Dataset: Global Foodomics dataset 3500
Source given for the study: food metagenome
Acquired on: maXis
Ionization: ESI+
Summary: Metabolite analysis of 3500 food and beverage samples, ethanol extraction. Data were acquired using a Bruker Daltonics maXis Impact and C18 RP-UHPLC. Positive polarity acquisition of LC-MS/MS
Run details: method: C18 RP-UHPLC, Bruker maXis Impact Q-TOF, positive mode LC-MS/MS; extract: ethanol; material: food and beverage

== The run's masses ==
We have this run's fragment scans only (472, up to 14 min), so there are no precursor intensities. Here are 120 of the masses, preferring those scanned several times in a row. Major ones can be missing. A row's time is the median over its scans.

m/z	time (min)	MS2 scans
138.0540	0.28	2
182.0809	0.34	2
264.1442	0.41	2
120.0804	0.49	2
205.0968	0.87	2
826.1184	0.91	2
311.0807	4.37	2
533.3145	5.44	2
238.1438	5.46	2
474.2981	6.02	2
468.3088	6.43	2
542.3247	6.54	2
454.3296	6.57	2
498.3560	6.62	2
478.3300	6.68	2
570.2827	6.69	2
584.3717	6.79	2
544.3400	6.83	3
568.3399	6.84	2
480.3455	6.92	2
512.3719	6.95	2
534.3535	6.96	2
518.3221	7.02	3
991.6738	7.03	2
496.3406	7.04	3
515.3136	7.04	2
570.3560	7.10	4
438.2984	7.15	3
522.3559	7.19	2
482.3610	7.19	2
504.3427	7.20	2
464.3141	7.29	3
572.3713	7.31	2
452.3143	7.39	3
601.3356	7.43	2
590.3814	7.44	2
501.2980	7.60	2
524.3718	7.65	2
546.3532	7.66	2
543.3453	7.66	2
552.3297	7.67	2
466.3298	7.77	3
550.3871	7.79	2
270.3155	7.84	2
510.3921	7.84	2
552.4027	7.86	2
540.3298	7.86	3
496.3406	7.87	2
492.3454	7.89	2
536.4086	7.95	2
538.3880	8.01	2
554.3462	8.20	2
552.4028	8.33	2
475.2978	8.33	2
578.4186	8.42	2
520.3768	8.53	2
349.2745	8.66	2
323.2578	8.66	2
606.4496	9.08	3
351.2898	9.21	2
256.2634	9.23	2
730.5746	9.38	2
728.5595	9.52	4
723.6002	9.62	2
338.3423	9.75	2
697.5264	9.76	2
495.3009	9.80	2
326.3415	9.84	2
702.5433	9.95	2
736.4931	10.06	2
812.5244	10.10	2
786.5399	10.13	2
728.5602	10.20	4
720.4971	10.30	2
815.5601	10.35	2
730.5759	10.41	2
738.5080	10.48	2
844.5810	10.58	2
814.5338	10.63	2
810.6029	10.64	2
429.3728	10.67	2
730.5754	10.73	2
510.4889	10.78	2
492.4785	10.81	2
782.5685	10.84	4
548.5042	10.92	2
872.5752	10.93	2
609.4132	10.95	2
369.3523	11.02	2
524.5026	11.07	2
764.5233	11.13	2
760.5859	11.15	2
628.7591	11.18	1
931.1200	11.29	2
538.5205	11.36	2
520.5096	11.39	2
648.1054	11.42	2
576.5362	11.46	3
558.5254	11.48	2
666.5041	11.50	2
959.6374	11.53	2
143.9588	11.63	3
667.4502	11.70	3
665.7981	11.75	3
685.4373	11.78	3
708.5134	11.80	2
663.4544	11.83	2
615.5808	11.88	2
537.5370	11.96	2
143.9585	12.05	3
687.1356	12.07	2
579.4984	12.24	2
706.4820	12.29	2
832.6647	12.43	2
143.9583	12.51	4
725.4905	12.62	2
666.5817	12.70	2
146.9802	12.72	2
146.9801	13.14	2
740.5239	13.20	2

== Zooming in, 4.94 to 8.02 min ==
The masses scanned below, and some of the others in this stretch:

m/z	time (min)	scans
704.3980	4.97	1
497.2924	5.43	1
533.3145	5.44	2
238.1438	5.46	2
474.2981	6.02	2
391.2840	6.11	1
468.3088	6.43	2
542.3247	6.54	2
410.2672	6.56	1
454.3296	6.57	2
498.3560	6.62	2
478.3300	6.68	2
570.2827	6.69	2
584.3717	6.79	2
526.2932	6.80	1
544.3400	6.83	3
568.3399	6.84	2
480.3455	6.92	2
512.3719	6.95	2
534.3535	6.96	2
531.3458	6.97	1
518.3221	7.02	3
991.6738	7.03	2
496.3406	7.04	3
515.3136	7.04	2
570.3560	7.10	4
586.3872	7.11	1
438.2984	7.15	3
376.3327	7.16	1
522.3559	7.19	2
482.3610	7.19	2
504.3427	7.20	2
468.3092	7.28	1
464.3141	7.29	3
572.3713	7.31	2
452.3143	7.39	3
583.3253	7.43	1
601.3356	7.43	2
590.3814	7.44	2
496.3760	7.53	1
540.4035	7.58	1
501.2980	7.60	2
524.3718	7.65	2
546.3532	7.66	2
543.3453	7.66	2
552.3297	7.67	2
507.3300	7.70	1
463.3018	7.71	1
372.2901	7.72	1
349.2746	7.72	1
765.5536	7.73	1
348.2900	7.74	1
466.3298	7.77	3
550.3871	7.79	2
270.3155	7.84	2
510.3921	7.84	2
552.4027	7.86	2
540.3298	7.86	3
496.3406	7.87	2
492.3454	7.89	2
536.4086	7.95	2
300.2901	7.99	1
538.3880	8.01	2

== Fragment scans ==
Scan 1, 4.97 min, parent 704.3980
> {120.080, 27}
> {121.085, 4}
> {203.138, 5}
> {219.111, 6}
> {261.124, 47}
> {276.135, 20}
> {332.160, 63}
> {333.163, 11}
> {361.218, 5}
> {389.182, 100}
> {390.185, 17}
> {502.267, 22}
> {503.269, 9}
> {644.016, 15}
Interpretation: Ion formula probably C34H54N7O9+. This scan alone may not settle the call.
Fragment ions: 120.080 = C8H10N+ | 261.124 = C14H17N2O3+ | 276.135 = C14H18N3O3+ | 361.218 = C14H29N6O5+

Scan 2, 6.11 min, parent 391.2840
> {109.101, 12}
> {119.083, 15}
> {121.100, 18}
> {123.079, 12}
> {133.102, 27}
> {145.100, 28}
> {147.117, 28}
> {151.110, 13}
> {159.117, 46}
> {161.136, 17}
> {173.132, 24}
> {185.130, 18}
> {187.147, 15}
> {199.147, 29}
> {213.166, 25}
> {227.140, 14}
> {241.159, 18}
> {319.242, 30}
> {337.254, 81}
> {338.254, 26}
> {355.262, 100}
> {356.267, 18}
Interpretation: Likely formula C24H38O4 ([M+H]+, ion C24H39O4+). This scan alone may not settle the call.
Fragment ions: 109.101 = C8H13+ | 121.100 = C9H13+ | 123.079 = C8H11O+ | 145.100 = C11H13+ | 147.117 = C11H15+ | 159.117 = C12H15+ | 173.132 = C13H17+ | 187.147 = C14H19+ | 199.147 = C15H19+ | 319.242 = C24H31+ | 355.262 = C24H35O2+ loss of 2 H2O
Candidates, with the chance of each: CC(CCC(=O)O)C1CCC2C3CC(=O)C4CC(O)CCC4(C)C3CCC12C as [M+H]+ (0.14) | 3beta,7beta-Dihydroxychol-5-en-24-oic Acid, CC(CCC(=O)O)C1CCC2C3C(O)C=C4CC(O)CCC4(C)C3CCC12C as [M+H]+ (0.06) | Muricholic acid, CC(CCC(=O)O)C1CCC2C3C(O)C(O)C4CC(O)CCC4(C)C3CCC12C as [M+H-H2O]+ (0.04) | 12alpha-hydroxy-3-oxo-5beta-cholan-24-oate, CC(CCC(=O)O)C1CCC2C3CCC4CC(=O)CCC4(C)C3CC(O)C12C as [M+H]+ (0.03) | other (0.73)

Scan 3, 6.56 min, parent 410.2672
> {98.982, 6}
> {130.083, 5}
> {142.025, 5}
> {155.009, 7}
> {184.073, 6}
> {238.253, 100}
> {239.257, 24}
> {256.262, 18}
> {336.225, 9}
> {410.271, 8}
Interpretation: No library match. Formula candidates: C19H41NO6P+ 0.37.

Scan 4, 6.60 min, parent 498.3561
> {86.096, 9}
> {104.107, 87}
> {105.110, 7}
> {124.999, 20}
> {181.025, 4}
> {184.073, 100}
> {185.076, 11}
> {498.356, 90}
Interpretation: Likely formula C24H52NO7P ([M+H]+, ion C24H53NO7P+). Likely class: Glycerophospholipids.
Fragment ions: 86.096 = C5H12N+ | 104.107 = C5H14NO+ | 124.999 = C2H6O4P+ | 181.025 = C5H10O5P+ | 498.356 = C24H53NO7P+ precursor

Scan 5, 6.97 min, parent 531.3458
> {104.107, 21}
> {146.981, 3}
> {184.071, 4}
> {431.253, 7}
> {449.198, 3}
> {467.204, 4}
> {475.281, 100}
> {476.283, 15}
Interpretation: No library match. Formula: undetermined. Losses from the precursor: C4H8 to 475.281. Low-mass fragments fit 104.107 C5H14NO+. Often a marker: 104.107 (choline); isomers are possible.

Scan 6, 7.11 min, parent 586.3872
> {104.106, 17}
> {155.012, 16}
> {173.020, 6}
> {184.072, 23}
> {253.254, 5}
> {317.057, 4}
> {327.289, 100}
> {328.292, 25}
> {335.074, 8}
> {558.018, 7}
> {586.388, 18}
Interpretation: Ion formula probably C31H57NO7P+. This scan alone may not settle the call.
Fragment ions: 327.289 = C20H39O3+ | 586.388 = C31H57NO7P+ precursor

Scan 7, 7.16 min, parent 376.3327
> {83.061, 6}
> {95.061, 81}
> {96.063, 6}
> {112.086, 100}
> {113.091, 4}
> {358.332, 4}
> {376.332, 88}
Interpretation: Likely formula C23H41N3O ([M+H]+, ion C23H42N3O+).
Fragment ions: 83.061 = C4H7N2+ | 95.061 = C5H7N2+ | 112.086 = C5H10N3+ | 376.332 = C23H42N3O+ precursor

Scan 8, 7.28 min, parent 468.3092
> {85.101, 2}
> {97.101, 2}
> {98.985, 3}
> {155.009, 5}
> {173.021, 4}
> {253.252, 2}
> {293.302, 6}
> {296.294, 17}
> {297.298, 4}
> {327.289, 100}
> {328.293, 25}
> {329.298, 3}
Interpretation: Fragments are those of a lysophosphatidylethanolamine. Mass fits LPE 17:0, C22H46NO7P, as [M+H]+.
Fragment ions: 155.009 = C3H8O5P+ | 296.294 = C19H38NO+ | 327.289 = C20H39O3+

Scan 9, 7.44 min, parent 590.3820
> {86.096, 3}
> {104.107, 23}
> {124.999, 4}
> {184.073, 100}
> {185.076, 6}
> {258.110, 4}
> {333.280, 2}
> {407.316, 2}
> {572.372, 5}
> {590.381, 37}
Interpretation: Likely formula C30H56NO8P ([M+H]+, ion C30H57NO8P+). Likely class: Glycerophospholipids.
Fragment ions: 104.107 = C5H14NO+ | 572.372 = C30H55NO7P+ loss of H2O | 590.381 = C30H57NO8P+ precursor
Candidates for C30H56NO8P [M+H]+, with the chance of each: CCCCCc1oc(CCCCCCCCCCC(=O)OCC(O)COP(=O)([O-])OCC[N+](C)(C)C)c(C)c1C (in silico) (0.13) | CCCCCc1oc(CCCCCCCCCCC(=O)OC(CO)COP(=O)([O-])OCC[N+](C)(C)C)c(C)c1C (in silico) (0.07) | other (0.80)

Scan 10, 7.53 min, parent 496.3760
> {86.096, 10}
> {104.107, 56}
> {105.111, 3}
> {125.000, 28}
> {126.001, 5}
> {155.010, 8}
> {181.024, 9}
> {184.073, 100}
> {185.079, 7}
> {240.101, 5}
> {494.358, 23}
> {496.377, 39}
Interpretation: Probably LPC O-17:0, C25H54NO6P, as [M+H]+.
Fragment ions: 86.096 = C5H12N+ | 104.107 = C5H14NO+ | 125.000 = C2H6O4P+ | 155.010 = C3H8O5P+ | 496.377 = C25H55NO6P+ precursor

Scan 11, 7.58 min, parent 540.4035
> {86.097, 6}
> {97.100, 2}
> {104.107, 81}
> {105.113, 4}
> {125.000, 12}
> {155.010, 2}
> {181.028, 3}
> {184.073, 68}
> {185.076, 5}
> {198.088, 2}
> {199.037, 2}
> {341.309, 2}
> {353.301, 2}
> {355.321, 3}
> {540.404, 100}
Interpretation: Likely formula C27H58NO7P ([M+H]+, ion C27H59NO7P+). Likely class: Glycerophospholipids.
Fragment ions: 86.097 = C5H12N+ | 104.107 = C5H14NO+ | 125.000 = C2H6O4P+ | 540.404 = C27H59NO7P+ precursor
Candidates for C27H58NO7P [M+H]+, with the chance of each: CCCCCCCCCCCCCCCCC(COCC(O)COP(=O)([O-])OCC[N+](C)(C)C)OC (in silico) (0.12) | CCCCCCCCCCCCCCCCCC(O)COCC(O)COP(=O)([O-])OCC[N+](C)(C)C (in silico) (0.04) | other (0.84)

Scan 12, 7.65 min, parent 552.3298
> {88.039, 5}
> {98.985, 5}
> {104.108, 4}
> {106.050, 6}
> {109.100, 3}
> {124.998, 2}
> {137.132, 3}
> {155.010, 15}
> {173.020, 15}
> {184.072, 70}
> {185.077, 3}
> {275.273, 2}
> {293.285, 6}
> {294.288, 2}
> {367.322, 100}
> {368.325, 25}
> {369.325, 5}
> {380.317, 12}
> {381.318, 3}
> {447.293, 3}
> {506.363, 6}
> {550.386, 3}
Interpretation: Tentatively the lipid LPS 20:1 (C26H50NO9P, [M+H]+).
Fragment ions: 88.039 = C3H6NO2+ | 98.985 = H4O4P+ | 106.050 = C3H8NO3+ | 155.010 = C3H8O5P+ | 173.020 = C3H10O6P+ | 293.285 = C20H37O+ | 367.322 = C23H43O3+ | 380.317 = C23H42NO3+

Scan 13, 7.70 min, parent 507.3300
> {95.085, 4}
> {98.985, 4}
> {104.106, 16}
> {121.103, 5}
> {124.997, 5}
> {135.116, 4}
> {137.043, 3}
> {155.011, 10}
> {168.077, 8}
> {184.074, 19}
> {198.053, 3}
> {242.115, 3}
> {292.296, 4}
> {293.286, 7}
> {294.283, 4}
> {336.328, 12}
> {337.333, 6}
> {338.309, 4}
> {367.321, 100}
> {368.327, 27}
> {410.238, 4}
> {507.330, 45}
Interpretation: [M+Na]+ of C27H48O7; a weak lead is CCCCCCCCCc1ccc(OCCOCCOCCOCCOCCOCCO)cc1 or something close to it. This ion alone may not settle the call.
Fragment ions: 367.321 = C23H43O3+ | 507.330 = C27H48NaO7+ precursor

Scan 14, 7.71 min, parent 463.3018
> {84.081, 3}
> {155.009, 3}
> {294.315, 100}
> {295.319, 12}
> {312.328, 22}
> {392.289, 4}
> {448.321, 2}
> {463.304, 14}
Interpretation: Ion formula probably C25H44NaO6+. This ion alone may not settle the call.

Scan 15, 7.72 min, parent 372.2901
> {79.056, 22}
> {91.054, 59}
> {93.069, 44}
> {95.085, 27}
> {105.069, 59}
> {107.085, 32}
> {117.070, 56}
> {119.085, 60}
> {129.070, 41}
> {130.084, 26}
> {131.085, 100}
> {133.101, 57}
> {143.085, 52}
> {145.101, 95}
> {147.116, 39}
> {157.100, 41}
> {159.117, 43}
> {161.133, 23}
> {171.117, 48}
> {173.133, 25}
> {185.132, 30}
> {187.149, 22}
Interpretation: The ion is C24H38NO2+.
Fragment ions: 91.054 = C7H7+ | 93.069 = C7H9+ | 95.085 = C7H11+ | 105.069 = C8H9+ | 107.085 = C8H11+ | 117.070 = C9H9+ | 119.085 = C9H11+ | 129.070 = C10H9+ | 131.085 = C10H11+ | 133.101 = C10H13+ | 143.085 = C11H11+ | 145.101 = C11H13+ | 147.116 = C11H15+ | 157.100 = C12H13+ | 159.117 = C12H15+ | 161.133 = C12H17+ | 171.117 = C13H15+ | 185.132 = C14H17+ | 187.149 = C14H19+

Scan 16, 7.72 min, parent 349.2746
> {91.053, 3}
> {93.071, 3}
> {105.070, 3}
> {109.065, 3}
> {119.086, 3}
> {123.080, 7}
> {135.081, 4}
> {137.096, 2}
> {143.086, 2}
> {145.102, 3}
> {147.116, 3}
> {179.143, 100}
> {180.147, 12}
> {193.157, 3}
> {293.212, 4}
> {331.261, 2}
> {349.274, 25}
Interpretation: The ion is C22H37O3+.
Fragment ions: 123.080 = C8H11O+ | 179.143 = C12H19O+ | 293.212 = C18H29O3+ loss of C4H8 | 349.274 = C22H37O3+ precursor

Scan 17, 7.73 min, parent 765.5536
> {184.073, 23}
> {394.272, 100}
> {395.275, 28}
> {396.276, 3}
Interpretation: Ion formula probably C43H78N2O7P+.
Fragment ions: 394.272 = C19H41NO5P+

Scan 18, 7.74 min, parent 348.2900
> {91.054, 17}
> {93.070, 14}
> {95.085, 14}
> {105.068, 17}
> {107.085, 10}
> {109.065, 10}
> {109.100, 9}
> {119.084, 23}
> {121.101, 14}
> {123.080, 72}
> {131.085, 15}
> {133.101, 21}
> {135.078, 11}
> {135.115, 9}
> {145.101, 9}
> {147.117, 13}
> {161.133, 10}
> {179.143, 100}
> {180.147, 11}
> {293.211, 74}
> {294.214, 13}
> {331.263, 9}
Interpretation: The ion is C22H38NO2+.
Fragment ions: 91.054 = C7H7+ | 93.070 = C7H9+ | 95.085 = C7H11+ | 107.085 = C8H11+ | 109.065 = C7H9O+ | 109.100 = C8H13+ | 121.101 = C9H13+ | 123.080 = C8H11O+ | 131.085 = C10H11+ | 133.101 = C10H13+ | 145.101 = C11H13+ | 147.117 = C11H15+ | 161.133 = C12H17+ | 179.143 = C12H19O+ | 331.263 = C22H35O2+ loss of NH3

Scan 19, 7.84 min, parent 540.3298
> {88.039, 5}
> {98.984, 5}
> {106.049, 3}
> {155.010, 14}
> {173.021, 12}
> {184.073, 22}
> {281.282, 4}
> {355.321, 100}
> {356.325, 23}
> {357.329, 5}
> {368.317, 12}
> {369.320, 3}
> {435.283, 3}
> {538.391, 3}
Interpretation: Probably LPS 19:0, C25H50NO9P, as [M+H]+.
Fragment ions: 88.039 = C3H6NO2+ | 98.984 = H4O4P+ | 155.010 = C3H8O5P+ | 173.021 = C3H10O6P+ | 355.321 = C22H43O3+ | 368.317 = C22H42NO3+

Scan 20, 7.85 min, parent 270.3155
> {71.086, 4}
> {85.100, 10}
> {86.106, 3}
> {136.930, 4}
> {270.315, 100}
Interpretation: The ion is C18H40N+. This scan alone may not settle the call.

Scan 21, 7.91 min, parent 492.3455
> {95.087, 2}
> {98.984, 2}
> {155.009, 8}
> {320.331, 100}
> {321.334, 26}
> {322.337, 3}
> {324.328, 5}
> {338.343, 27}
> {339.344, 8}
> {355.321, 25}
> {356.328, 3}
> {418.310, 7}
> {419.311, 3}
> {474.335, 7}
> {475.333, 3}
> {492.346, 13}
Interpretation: Probably LPE O-20:2, C25H50NO6P, as [M+H]+.
Fragment ions: 155.009 = C3H8O5P+ | 320.331 = C22H42N+ | 355.321 = C22H43O3+ | 474.335 = C25H49NO5P+ loss of H2O | 492.346 = C25H51NO6P+ precursor

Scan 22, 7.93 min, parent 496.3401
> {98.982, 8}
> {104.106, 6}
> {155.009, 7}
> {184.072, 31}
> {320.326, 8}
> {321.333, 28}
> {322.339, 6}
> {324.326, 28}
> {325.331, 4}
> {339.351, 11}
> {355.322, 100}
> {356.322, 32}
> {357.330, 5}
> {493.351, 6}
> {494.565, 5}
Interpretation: Ion formula probably C24H51NO7P+. This scan alone may not settle the call.

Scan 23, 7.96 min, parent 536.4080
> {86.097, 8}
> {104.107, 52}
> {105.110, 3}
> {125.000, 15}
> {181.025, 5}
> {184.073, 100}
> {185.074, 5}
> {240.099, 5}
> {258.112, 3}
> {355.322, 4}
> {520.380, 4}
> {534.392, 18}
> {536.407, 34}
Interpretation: Tentatively the lipid LPC O-20:1 (C28H58NO6P, [M+H]+).
Fragment ions: 86.097 = C5H12N+ | 104.107 = C5H14NO+ | 125.000 = C2H6O4P+ | 181.025 = C5H10O5P+ | 240.099 = C8H19NO5P+ | 536.407 = C28H59NO6P+ precursor

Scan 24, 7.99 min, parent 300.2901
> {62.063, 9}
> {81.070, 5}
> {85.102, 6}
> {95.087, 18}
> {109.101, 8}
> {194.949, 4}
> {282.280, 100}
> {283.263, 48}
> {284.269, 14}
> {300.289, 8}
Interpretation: Formula C18H37NO2, ion [M+H]+. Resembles Palmitoylethanolamide (CCCCCCCCCCCCCCCC(=O)NCCO) but not peak for peak; possibly an isomer. In shorthand, NAE 16:0. Branching and double-bond position are not determined by this spectrum.
Fragment ions: 85.102 = C6H13+ | 282.280 = C18H36NO+ loss of H2O | 283.263 = C18H35O2+ loss of NH3 | 300.289 = C18H38NO2+ precursor

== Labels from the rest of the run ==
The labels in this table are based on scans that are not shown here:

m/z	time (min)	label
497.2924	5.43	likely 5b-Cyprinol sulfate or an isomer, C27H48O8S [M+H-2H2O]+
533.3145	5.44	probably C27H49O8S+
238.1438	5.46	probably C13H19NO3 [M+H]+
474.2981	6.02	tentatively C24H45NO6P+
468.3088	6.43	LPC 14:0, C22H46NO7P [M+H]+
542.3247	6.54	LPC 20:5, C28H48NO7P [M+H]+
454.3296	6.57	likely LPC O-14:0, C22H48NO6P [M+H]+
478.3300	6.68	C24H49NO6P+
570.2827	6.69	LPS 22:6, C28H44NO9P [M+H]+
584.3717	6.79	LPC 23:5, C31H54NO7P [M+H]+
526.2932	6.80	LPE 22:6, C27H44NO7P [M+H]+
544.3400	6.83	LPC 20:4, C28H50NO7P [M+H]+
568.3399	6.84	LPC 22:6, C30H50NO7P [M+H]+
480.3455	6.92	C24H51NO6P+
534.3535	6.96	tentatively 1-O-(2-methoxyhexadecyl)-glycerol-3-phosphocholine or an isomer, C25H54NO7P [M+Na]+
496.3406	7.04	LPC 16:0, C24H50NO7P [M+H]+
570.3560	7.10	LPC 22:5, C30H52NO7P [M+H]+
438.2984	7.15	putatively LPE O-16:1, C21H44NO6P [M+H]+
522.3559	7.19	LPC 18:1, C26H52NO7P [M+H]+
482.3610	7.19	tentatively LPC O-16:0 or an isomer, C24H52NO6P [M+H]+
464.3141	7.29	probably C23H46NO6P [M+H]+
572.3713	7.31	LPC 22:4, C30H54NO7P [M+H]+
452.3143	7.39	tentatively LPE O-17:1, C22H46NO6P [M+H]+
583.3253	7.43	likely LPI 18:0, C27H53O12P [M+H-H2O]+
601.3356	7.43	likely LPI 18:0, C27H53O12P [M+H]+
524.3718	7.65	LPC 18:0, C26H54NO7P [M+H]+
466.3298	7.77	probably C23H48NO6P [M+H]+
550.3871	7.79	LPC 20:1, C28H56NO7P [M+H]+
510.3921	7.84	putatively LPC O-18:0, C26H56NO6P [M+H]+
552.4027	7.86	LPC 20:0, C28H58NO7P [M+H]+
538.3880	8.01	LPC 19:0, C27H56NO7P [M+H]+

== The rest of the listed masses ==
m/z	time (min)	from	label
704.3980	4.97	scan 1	tentatively C34H54N7O9+
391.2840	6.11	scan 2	probably C24H38O4 [M+H]+
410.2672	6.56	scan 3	unknown
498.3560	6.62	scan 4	probably C24H52NO7P [M+H]+
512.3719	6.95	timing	probably [M+H]+ of the molecule that gives 534.3535 (C25H54NO7P)
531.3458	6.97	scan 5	unknown
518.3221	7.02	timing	probably [M+Na]+ of the molecule that gives 496.3406 (LPC 16:0)
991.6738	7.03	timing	probably [2M+H]+ of the molecule that gives 496.3406 (LPC 16:0)
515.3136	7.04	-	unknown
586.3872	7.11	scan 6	tentatively C31H57NO7P+
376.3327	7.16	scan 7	probably C23H41N3O [M+H]+
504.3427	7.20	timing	probably [M+Na]+ of the molecule that gives 482.3610 (tentatively LPC O-16:0 or an isomer)
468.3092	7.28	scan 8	LPE 17:0, C22H46NO7P [M+H]+
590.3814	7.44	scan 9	probably C30H56NO8P [M+H]+
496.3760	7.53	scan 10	likely LPC O-17:0, C25H54NO6P [M+H]+
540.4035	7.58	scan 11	probably C27H58NO7P [M+H]+
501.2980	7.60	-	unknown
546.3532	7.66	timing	probably [M+Na]+ of the molecule that gives 524.3718 (LPC 18:0)
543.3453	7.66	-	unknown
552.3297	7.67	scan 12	tentatively LPS 20:1, C26H50NO9P [M+H]+
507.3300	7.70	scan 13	tentatively CCCCCCCCCc1ccc(OCCOCCOCCOCCOCCOCCO)cc1 or an isomer, C27H48O7 [M+Na]+, usually a lab contaminant
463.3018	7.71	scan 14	tentatively C25H44NaO6+
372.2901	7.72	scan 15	C24H38NO2+
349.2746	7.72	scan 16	C22H37O3+
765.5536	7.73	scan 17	tentatively C43H78N2O7P+
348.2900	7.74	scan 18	C22H38NO2+
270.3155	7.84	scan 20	probably C18H40N+
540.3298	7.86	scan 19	likely LPS 19:0, C25H50NO9P [M+H]+
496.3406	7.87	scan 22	tentatively C24H51NO7P+
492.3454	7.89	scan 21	likely LPE O-20:2, C25H50NO6P [M+H]+
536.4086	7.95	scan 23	tentatively LPC O-20:1, C28H58NO6P [M+H]+
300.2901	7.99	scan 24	tentatively Palmitoylethanolamide or an isomer, C18H37NO2 [M+H]+

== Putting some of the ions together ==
- At 6.96 min, 2 masses probably come from one molecule, tentatively 1-O-(2-methoxyhexadecyl)-glycerol-3-phosphocholine or an isomer (C25H54NO7P): 534.3535 [M+Na]+ and 512.3719 [M+H]+.
- At 7.04 min, 3 masses probably come from one molecule, LPC 16:0 (C24H50NO7P): 496.3406 [M+H]+, 518.3221 [M+Na]+ and 991.6738 [2M+H]+.
- At 7.19 min, 2 masses probably come from one molecule, tentatively LPC O-16:0 or an isomer (C24H52NO6P): 482.3610 [M+H]+ and 504.3427 [M+Na]+.
- At 7.65 min, 2 masses probably come from one molecule, LPC 18:0 (C26H54NO7P): 524.3718 [M+H]+ and 546.3532 [M+Na]+.